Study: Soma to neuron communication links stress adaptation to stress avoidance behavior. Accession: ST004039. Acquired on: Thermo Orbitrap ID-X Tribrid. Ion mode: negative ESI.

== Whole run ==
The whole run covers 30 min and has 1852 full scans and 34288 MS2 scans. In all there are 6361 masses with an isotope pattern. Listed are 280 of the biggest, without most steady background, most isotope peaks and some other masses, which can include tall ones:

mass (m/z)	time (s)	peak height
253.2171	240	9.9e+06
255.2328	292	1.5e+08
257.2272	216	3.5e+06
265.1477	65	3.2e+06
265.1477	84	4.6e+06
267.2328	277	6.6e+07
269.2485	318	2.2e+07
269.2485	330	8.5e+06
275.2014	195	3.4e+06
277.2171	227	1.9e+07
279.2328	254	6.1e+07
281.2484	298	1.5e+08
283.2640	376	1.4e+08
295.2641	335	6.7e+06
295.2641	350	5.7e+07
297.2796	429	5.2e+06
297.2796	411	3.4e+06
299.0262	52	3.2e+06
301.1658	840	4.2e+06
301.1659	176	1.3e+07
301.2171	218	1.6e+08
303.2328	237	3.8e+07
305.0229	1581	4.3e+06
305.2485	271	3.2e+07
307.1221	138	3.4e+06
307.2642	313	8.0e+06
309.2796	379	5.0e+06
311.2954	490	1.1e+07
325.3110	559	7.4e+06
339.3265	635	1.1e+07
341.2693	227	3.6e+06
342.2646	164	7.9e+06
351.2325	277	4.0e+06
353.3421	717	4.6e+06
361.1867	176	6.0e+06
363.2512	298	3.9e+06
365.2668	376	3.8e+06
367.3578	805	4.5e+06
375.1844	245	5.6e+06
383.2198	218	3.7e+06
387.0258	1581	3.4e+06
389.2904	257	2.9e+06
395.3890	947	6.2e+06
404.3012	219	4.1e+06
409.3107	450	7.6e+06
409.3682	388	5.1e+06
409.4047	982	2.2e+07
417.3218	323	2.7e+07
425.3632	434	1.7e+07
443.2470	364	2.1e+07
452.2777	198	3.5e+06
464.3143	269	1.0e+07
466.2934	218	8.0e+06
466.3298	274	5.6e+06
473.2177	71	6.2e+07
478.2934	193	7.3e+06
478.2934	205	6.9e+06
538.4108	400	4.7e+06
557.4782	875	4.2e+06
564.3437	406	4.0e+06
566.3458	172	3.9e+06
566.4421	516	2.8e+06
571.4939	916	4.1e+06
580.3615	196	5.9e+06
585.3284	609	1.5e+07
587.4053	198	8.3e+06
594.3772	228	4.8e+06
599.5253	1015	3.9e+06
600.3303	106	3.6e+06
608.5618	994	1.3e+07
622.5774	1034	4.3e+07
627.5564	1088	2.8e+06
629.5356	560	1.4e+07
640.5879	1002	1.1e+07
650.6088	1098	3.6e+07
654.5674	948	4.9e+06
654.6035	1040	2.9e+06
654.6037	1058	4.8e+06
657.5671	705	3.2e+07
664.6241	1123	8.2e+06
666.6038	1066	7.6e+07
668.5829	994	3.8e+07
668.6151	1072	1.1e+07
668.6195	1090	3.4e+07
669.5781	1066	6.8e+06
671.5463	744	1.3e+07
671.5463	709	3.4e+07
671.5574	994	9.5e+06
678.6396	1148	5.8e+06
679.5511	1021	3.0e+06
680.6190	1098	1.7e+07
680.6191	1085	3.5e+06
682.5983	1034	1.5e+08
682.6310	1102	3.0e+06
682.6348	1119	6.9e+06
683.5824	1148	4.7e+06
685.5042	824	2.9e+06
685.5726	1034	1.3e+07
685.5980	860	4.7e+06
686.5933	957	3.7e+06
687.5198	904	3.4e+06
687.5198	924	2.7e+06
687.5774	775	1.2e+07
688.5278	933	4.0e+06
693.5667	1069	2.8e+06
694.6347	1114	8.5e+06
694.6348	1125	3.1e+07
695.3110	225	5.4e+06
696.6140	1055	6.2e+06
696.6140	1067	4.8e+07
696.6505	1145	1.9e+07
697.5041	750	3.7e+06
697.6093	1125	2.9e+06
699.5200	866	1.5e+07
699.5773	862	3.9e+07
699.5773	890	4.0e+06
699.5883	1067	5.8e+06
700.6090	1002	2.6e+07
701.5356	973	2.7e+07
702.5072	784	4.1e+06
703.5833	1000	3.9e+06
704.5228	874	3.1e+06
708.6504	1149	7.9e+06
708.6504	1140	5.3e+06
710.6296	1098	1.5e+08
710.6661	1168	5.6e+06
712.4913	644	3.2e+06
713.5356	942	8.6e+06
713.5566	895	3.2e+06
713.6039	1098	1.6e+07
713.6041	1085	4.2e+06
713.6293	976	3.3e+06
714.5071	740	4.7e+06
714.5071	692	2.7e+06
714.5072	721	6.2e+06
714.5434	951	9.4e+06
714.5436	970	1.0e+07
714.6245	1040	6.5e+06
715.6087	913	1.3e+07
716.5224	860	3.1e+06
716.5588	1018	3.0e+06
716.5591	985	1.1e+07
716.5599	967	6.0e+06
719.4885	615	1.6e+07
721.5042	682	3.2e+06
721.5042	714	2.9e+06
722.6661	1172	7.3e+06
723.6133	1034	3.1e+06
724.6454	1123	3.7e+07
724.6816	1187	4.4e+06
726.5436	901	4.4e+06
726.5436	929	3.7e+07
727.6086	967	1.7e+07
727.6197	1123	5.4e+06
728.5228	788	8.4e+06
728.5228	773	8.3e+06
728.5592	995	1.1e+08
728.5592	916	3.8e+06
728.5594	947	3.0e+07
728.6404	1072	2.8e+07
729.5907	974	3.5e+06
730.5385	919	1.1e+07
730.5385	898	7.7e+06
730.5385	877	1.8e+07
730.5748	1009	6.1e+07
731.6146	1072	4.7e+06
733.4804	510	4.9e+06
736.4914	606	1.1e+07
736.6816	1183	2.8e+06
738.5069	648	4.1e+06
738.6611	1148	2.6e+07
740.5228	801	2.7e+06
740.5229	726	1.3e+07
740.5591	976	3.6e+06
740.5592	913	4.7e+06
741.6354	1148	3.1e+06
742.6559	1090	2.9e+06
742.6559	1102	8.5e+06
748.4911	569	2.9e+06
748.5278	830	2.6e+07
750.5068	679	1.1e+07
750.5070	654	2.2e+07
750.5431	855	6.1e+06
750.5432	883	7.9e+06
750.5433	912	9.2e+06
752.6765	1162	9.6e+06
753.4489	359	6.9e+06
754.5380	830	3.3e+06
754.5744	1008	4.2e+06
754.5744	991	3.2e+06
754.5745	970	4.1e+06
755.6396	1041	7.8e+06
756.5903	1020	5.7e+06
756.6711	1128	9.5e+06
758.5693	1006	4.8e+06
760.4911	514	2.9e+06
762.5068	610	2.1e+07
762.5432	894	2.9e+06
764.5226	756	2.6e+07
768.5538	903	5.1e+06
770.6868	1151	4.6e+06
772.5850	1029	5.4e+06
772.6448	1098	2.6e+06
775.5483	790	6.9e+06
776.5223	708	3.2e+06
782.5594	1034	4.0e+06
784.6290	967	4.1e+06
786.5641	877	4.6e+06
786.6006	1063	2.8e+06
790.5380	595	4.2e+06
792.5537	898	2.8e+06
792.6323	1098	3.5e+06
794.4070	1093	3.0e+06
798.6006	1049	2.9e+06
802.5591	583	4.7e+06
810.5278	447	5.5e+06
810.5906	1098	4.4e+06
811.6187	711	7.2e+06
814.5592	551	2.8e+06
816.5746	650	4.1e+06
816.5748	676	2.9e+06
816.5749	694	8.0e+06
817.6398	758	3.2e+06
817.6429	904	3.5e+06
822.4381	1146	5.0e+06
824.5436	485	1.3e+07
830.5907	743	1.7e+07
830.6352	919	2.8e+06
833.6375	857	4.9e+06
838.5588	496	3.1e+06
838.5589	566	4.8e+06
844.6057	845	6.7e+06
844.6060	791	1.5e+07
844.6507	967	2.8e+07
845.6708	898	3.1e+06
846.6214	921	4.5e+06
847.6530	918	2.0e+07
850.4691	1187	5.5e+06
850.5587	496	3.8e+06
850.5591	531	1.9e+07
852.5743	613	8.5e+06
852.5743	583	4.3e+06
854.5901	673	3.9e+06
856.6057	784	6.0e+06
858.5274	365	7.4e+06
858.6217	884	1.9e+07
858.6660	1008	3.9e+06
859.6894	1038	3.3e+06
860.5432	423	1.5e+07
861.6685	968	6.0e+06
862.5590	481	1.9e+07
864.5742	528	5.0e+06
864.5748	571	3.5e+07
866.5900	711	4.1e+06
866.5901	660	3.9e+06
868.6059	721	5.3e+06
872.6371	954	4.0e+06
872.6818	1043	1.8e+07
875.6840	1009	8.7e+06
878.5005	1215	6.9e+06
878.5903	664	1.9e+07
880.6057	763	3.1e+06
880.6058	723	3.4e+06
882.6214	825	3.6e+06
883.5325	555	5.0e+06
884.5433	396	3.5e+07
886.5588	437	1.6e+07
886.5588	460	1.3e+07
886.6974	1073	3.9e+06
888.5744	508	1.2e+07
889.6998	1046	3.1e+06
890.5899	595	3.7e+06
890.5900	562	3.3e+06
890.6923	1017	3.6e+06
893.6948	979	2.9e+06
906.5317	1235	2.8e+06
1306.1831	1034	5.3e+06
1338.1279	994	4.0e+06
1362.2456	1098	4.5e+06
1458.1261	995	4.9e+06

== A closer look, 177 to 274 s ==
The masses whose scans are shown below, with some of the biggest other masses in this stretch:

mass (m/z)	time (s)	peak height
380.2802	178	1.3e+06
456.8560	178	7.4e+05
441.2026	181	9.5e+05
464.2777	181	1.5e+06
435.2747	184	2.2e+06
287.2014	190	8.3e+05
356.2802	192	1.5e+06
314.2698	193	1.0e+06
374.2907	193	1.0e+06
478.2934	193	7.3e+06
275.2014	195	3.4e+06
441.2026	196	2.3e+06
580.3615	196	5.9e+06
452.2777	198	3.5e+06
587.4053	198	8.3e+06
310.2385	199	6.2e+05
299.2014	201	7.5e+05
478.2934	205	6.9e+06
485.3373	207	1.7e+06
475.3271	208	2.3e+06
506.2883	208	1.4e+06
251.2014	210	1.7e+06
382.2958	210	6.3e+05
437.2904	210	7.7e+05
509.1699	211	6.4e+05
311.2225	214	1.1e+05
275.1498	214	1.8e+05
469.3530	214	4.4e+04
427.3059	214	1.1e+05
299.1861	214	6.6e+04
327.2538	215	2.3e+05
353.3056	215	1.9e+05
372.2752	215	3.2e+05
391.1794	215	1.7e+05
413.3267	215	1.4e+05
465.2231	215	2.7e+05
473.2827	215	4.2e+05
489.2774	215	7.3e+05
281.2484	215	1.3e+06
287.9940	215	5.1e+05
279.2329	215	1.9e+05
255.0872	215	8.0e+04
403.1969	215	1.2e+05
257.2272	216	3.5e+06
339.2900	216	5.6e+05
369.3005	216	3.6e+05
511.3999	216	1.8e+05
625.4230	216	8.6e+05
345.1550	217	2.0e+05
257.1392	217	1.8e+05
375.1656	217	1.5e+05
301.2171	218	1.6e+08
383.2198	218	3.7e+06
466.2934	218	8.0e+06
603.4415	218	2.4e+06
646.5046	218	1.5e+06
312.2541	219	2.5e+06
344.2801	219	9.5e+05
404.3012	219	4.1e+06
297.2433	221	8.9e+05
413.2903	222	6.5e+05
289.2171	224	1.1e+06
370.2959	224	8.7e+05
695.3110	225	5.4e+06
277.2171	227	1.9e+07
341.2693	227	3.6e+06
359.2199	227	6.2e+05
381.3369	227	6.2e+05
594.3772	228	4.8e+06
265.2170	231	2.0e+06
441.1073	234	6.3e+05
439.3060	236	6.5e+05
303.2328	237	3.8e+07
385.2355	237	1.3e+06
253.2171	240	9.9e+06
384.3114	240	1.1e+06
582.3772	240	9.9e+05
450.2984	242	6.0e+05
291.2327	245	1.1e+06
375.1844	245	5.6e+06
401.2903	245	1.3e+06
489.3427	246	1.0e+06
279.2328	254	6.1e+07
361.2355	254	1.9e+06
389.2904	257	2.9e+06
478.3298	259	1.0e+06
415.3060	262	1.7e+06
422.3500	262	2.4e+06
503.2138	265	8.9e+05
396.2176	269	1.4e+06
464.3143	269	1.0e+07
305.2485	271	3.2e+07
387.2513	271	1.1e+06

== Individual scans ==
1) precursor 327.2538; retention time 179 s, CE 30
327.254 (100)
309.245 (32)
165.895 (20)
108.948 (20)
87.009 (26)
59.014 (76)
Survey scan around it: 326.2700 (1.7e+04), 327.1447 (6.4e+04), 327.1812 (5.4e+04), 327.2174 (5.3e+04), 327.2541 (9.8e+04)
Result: Composition C19H35O4-; not identified further.
Annotated peaks: 327.254 = C19H35O4- (precursor) | 87.009 = C3H3O3- | 59.014 = C2H3O2-

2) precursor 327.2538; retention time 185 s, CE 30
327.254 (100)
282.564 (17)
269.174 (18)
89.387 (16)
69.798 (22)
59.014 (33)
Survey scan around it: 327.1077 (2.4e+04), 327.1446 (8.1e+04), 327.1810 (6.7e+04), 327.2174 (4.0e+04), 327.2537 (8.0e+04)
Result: Composition C19H35O4-; not identified further. This scan alone may not settle the call. The spectrum may be mixed.

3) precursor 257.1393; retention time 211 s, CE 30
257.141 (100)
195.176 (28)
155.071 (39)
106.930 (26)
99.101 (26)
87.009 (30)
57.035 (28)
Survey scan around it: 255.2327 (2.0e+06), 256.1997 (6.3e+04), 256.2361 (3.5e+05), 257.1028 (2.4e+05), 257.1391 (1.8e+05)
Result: Composition C13H21O5-; not identified further. This scan alone may not settle the call. The spectrum may be mixed.
Annotated peaks: 257.141 = C13H21O5- (precursor) | 155.071 = C8H11O3- (C5H10O2 lost) | 87.009 = C3H3O3- (C10H18O2 lost) | 57.035 = C3H5O-

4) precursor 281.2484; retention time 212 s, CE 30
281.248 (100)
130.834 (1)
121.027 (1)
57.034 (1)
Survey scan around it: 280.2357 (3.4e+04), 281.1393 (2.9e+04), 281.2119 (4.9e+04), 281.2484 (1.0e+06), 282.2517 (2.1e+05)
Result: Tentative composition C18H33O2-. May be an in-source fragment.

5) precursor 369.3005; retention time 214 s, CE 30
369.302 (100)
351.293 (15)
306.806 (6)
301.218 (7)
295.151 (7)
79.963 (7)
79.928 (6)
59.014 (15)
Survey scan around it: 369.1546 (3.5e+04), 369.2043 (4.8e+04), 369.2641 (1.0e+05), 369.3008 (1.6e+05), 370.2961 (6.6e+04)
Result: Tentative composition C22H41O4-. The spectrum may be mixed.

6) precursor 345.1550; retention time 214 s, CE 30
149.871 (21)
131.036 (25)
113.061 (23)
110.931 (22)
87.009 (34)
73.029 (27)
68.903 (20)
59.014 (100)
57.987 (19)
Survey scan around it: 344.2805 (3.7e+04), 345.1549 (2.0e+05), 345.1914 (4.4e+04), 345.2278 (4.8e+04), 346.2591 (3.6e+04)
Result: Tentative composition C16H25O8-.
Annotated peaks: 113.061 = C6H9O2- | 87.009 = C3H3O3- | 73.029 = C3H5O2- | 59.014 = C2H3O2-

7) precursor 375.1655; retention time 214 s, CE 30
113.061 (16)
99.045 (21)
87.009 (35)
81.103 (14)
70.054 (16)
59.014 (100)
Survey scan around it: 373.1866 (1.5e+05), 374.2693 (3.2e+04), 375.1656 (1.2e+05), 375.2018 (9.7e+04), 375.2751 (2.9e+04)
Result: Tentative composition C17H27O9-. The spectrum may be mixed.
Annotated peaks: 113.061 = C6H9O2- | 99.045 = C5H7O2- | 87.009 = C3H3O3- | 59.014 = C2H3O2-

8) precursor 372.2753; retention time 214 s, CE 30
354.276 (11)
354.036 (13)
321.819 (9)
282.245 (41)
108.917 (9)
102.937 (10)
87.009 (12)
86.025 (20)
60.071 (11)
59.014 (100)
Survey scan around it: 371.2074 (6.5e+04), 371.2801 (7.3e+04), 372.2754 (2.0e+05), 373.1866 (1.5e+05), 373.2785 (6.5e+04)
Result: Tentative composition C20H38NO5-. This scan alone may not settle the call.
Annotated peaks: 87.009 = C3H3O3- | 86.025 = C3H4NO2- | 59.014 = C2H3O2-

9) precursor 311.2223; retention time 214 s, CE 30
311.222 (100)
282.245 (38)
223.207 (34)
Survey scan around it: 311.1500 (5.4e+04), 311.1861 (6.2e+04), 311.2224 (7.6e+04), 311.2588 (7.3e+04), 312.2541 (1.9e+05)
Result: Tentative composition C18H31O4-. This scan alone may not settle the call. The spectrum may be mixed.

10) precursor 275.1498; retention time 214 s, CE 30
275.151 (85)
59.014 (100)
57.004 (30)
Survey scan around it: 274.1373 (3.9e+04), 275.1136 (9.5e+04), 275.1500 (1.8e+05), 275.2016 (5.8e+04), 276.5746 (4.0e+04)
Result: Composition C13H23O6-; not identified further. This scan alone may not settle the call.
Annotated peaks: 275.151 = C13H23O6- (precursor) | 59.014 = C2H3O2-

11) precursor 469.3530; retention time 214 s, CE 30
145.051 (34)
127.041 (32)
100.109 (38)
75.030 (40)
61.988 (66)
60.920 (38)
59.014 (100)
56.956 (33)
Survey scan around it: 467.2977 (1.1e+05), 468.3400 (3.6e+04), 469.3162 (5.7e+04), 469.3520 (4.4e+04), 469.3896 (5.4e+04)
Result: Tentative composition C27H49O6-. This scan alone may not settle the call. The spectrum may be mixed.

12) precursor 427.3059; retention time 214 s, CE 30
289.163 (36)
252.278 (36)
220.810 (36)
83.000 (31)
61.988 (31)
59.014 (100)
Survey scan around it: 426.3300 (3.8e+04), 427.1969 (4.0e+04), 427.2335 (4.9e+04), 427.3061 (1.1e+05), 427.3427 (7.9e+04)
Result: Tentative composition C24H43O6-. This scan alone may not settle the call. The spectrum may be mixed.

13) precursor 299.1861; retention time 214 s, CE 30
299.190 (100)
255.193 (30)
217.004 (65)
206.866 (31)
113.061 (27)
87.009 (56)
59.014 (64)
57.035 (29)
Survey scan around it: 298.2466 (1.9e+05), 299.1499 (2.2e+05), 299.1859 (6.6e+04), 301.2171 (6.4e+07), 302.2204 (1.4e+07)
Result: Likely formula C16H28O5 ([M-H]-, ion C16H27O5-). This scan alone may not settle the call. The spectrum may be mixed.
Annotated peaks: 113.061 = C6H9O2- (C10H18O3 lost) | 87.009 = C3H3O3- | 59.014 = C2H3O2- | 57.035 = C3H5O-

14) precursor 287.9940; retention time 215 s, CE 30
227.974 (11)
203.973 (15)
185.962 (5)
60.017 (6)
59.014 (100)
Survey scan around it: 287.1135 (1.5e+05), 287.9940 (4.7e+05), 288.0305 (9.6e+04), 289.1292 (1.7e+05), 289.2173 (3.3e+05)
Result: Formula candidates: C8H8N3O5P2-, score 0.15.

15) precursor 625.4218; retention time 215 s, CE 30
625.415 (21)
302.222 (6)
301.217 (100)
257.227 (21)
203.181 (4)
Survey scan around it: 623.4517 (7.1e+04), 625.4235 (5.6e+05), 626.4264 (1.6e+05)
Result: Composition C40H58NaO4-; not identified further. Another ion of the same compound would help confirm this.
Annotated peaks: 301.217 = C20H29O2- | 257.227 = C19H29- | 203.181 = C15H23-

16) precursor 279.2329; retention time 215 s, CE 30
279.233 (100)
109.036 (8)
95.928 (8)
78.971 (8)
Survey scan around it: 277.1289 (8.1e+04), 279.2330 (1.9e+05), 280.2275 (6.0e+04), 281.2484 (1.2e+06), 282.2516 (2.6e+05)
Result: Composition C18H31O2-; not identified further. This scan alone may not settle the call.

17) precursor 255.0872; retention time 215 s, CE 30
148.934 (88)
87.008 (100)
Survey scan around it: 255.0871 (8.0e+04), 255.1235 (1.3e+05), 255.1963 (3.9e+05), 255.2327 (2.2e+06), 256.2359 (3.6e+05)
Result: Composition C12H15O6-; not identified further. This scan alone may not settle the call. The spectrum may be mixed.
Annotated peaks: 87.008 = C3H3O3- (C9H12O3 lost)

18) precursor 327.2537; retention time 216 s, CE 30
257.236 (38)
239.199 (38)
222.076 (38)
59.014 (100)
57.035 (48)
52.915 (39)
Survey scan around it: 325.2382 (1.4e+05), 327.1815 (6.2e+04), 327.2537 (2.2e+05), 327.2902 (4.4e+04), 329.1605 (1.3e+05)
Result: Tentative composition C19H35O4-.

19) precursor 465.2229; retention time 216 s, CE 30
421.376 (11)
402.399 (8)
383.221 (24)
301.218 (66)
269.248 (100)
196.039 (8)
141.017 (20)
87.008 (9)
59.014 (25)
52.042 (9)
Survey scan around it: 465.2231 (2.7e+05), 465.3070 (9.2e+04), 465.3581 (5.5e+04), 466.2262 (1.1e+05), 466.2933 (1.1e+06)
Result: No annotation.

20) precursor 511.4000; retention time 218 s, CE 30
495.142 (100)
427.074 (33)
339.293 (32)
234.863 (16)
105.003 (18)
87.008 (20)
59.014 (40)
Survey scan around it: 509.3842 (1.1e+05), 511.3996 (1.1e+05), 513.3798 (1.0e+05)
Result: Tentative composition C30H55O6-. This scan alone may not settle the call.

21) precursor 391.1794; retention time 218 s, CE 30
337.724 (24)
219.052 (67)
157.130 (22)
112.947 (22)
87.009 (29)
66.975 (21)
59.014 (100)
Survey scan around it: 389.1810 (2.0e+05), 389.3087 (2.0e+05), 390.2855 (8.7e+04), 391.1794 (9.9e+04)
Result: No annotation.

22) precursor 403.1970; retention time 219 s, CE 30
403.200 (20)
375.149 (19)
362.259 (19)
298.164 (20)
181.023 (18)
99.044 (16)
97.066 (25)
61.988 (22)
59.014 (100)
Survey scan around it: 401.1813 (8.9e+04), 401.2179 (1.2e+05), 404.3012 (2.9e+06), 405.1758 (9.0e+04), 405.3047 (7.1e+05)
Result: Composition C19H31O9-; not identified further. This scan alone may not settle the call.
Annotated peaks: 403.200 = C19H31O9- (precursor) | 99.044 = C5H7O2- | 97.066 = C6H9O- | 59.014 = C2H3O2-

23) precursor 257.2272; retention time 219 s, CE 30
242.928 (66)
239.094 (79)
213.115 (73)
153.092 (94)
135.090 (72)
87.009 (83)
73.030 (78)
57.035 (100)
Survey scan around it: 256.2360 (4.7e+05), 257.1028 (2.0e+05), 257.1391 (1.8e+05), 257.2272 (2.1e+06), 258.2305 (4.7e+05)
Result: Tentative composition C19H29-. May be an in-source fragment.

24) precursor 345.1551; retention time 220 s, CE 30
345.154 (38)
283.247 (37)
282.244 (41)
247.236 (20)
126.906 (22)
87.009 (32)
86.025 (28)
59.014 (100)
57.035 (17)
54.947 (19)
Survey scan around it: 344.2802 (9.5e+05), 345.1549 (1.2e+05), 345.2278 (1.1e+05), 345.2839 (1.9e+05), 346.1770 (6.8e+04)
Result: Composition C16H25O8-; not identified further. This scan alone may not settle the call. The spectrum may be mixed.

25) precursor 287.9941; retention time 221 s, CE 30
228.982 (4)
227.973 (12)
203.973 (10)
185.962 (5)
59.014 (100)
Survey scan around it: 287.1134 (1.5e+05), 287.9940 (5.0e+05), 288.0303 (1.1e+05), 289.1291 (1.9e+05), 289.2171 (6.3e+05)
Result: Formula candidates: C8H8N3O5P2-, score 0.70. Top candidate: [M-H]- of C8H9N3O5P2. If C8H8N3O5P2-: fragments: 227.973 C6H4N3O3P2-, 203.973 C4H4N3O3P2-, 59.014 C2H3O2-. Mass differences fit C2H4O2 to 227.973.

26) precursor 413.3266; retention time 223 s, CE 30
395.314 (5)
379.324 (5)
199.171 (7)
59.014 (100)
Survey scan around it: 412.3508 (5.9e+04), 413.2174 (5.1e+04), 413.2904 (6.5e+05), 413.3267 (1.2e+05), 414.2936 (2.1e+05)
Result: Composition C24H45O5-; not identified further.
Annotated peaks: 199.171 = C12H23O2- | 59.014 = C2H3O2-

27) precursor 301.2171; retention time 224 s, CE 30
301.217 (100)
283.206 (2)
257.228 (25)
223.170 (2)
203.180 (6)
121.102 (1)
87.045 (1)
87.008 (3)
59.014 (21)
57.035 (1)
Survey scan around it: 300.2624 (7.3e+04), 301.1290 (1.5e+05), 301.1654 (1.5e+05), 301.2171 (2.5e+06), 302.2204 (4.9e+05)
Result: Tentative: FA 20:5 (C20H30O2, [M-H]-).
Annotated peaks: 301.217 = C20H29O2- (precursor) | 257.228 = C19H29- (CO2 lost) | 203.180 = C15H23- (C5H6O2 lost) | 59.014 = C2H3O2-

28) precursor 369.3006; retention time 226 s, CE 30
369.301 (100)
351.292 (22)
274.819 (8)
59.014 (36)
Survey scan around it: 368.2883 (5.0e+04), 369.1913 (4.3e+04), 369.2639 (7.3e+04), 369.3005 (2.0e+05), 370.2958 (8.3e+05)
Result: Likely formula C22H42O4 ([M-H]-, ion C22H41O4-).
Annotated peaks: 369.301 = C22H41O4- (precursor) | 59.014 = C2H3O2-

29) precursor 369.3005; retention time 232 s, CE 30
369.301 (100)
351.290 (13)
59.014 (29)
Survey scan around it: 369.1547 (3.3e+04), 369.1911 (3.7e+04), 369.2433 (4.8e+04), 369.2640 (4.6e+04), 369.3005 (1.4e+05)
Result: Composition C22H41O4-; not identified further.
Possible structures for C22H42O4 [M-H]- (probability): Docosanedioate, O=C(O)CCCCCCCCCCCCCCCCCCCCC(=O)O: 0.18 | none of these: 0.82
Annotated peaks: 369.301 = C22H41O4- (precursor) | 351.290 = C22H39O3- (H2O lost) | 59.014 = C2H3O2-

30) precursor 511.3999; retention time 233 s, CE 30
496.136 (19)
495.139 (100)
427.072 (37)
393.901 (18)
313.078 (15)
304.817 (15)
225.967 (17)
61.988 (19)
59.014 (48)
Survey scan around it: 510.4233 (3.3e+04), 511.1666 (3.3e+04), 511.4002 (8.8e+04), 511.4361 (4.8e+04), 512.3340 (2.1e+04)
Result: Tentative composition C30H55O6-. This scan alone may not settle the call. Some main peaks are unassigned, so the spectrum may be mixed. The spectrum may be mixed.

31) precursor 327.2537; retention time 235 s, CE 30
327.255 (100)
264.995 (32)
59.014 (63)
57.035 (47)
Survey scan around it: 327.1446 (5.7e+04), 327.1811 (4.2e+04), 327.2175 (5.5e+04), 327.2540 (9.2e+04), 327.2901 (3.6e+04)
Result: Composition C19H35O4-; not identified further.
Annotated peaks: 327.255 = C19H35O4- (precursor) | 59.014 = C2H3O2- | 57.035 = C3H5O-

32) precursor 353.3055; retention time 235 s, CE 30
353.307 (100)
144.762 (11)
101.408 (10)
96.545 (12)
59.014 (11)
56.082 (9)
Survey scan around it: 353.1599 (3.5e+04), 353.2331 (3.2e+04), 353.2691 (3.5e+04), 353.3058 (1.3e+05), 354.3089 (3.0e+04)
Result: Composition C22H41O3-; not identified further. This scan alone may not settle the call.

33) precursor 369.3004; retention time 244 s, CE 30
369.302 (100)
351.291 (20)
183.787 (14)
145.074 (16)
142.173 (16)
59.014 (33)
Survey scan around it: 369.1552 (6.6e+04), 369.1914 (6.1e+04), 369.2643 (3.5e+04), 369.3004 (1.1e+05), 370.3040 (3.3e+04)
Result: Composition C22H41O4-; not identified further.
Annotated peaks: 369.302 = C22H41O4- (precursor) | 351.291 = C22H39O3- (H2O lost) | 59.014 = C2H3O2-

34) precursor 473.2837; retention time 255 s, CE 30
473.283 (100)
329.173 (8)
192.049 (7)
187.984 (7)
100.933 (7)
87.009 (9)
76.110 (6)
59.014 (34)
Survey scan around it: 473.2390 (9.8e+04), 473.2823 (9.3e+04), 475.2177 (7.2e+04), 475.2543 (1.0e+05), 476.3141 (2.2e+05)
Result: Unknown. The spectrum may be mixed.

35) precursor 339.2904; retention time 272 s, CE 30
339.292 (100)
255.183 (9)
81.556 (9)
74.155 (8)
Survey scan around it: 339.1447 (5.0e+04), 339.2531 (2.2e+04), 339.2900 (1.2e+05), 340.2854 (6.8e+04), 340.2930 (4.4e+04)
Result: Tentative composition C21H39O3-. This scan alone may not settle the call.

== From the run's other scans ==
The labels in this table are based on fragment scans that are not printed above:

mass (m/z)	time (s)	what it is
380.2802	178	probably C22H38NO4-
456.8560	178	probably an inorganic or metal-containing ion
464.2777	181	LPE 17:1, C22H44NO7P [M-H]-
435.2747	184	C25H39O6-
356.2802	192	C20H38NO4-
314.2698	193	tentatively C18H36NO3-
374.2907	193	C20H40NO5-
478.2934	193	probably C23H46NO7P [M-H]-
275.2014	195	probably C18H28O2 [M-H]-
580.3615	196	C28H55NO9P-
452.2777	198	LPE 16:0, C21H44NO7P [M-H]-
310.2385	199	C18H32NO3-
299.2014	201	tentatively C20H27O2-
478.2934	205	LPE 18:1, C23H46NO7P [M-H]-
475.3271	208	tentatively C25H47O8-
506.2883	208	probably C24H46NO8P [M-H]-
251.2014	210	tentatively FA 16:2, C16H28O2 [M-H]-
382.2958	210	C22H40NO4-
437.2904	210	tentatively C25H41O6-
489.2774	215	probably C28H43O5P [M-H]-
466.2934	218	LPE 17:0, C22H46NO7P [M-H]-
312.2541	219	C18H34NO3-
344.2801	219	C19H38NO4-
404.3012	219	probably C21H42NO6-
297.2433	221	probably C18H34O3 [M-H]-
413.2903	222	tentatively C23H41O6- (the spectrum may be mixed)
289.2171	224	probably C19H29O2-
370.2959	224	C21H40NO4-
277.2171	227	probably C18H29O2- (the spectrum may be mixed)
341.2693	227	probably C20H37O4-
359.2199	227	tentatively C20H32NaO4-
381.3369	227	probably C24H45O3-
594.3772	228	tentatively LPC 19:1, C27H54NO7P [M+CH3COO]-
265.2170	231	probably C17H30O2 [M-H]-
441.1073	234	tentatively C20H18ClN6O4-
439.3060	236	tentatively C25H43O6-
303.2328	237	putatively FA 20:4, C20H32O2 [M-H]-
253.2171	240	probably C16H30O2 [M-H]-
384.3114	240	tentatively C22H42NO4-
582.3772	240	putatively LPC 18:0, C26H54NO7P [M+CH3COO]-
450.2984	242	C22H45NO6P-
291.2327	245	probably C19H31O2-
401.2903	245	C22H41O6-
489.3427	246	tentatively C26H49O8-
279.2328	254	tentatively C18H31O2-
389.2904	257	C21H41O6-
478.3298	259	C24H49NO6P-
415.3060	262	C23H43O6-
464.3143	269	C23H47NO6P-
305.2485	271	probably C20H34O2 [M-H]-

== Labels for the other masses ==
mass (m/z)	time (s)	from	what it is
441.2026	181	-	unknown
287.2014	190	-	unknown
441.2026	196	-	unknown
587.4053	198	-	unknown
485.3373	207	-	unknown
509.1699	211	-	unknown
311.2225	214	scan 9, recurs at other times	tentatively C18H31O4- (the spectrum may be mixed) (perhaps background, or a peak's tail)
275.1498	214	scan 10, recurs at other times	probably C13H23O6- (perhaps background, or a peak's tail)
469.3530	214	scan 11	tentatively C27H49O6- (the spectrum may be mixed)
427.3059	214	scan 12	tentatively C24H43O6- (the spectrum may be mixed)
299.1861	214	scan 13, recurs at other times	probably C16H28O5 [M-H]- (the spectrum may be mixed) (perhaps background, or a peak's tail)
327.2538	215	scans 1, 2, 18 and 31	C19H35O4-
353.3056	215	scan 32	probably C22H41O3-
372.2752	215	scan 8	tentatively C20H38NO5-
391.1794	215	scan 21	unknown
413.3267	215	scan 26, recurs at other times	C24H45O5- (perhaps background, or a peak's tail)
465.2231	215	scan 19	unknown
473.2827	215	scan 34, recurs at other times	unknown (perhaps background, or a peak's tail)
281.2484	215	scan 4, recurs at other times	tentatively C18H33O2- (perhaps background, or a peak's tail)
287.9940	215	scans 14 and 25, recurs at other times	unknown (perhaps background, or a peak's tail)
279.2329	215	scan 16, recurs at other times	probably C18H31O2- (perhaps background, or a peak's tail)
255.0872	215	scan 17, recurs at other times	probably C12H15O6- (the spectrum may be mixed) (perhaps background, or a peak's tail)
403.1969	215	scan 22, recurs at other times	probably C19H31O9- (perhaps background, or a peak's tail)
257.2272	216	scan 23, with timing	C19H29-, probably an in-source fragment of the molecule that gives 301.2171 (tentatively FA 20:5 or an isomer)
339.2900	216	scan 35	tentatively C21H39O3-
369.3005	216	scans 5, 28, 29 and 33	probably C22H42O4 [M-H]-
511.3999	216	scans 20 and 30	tentatively C30H55O6-
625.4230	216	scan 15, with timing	probably [2M+Na-2H]- of the molecule that gives 301.2171 (tentatively FA 20:5 or an isomer)
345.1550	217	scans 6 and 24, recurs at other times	tentatively C16H25O8- (perhaps background, or a peak's tail)
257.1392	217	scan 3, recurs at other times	probably C13H21O5- (the spectrum may be mixed) (perhaps background, or a peak's tail)
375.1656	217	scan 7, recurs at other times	tentatively C17H27O9- (the spectrum may be mixed) (perhaps background, or a peak's tail)
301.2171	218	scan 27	tentatively FA 20:5 or an isomer, C20H30O2 [M-H]-
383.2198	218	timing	probably [M-H+CH3COONa]- of the molecule that gives 301.2171 (tentatively FA 20:5 or an isomer)
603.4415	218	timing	probably [2M-H]- of the molecule that gives 301.2171 (tentatively FA 20:5 or an isomer)
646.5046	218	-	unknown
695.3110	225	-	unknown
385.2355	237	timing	probably [M-H+CH3COONa]- of the molecule that gives 303.2328 (putatively FA 20:4)
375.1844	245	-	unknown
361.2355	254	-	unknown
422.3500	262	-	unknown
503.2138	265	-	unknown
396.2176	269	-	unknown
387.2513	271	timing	probably [M-H+CH3COONa]- of the molecule that gives 305.2485 (C20H34O2)

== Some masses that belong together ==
- At 218 s, 5 masses probably come from one molecule, tentatively FA 20:5 or an isomer (C20H30O2): 301.2171 [M-H]-, 383.2198 [M-H+CH3COONa]-, 603.4415 [2M-H]-, 625.4230 [2M+Na-2H]- and 257.2272 fragment.
- At 237 s, 2 masses probably come from one molecule, putatively FA 20:4 (C20H32O2): 303.2328 [M-H]- and 385.2355 [M-H+CH3COONa]-.
- At 271 s, 2 masses probably come from one molecule, C20H34O2: 305.2485 [M-H]- and 387.2513 [M-H+CH3COONa]-.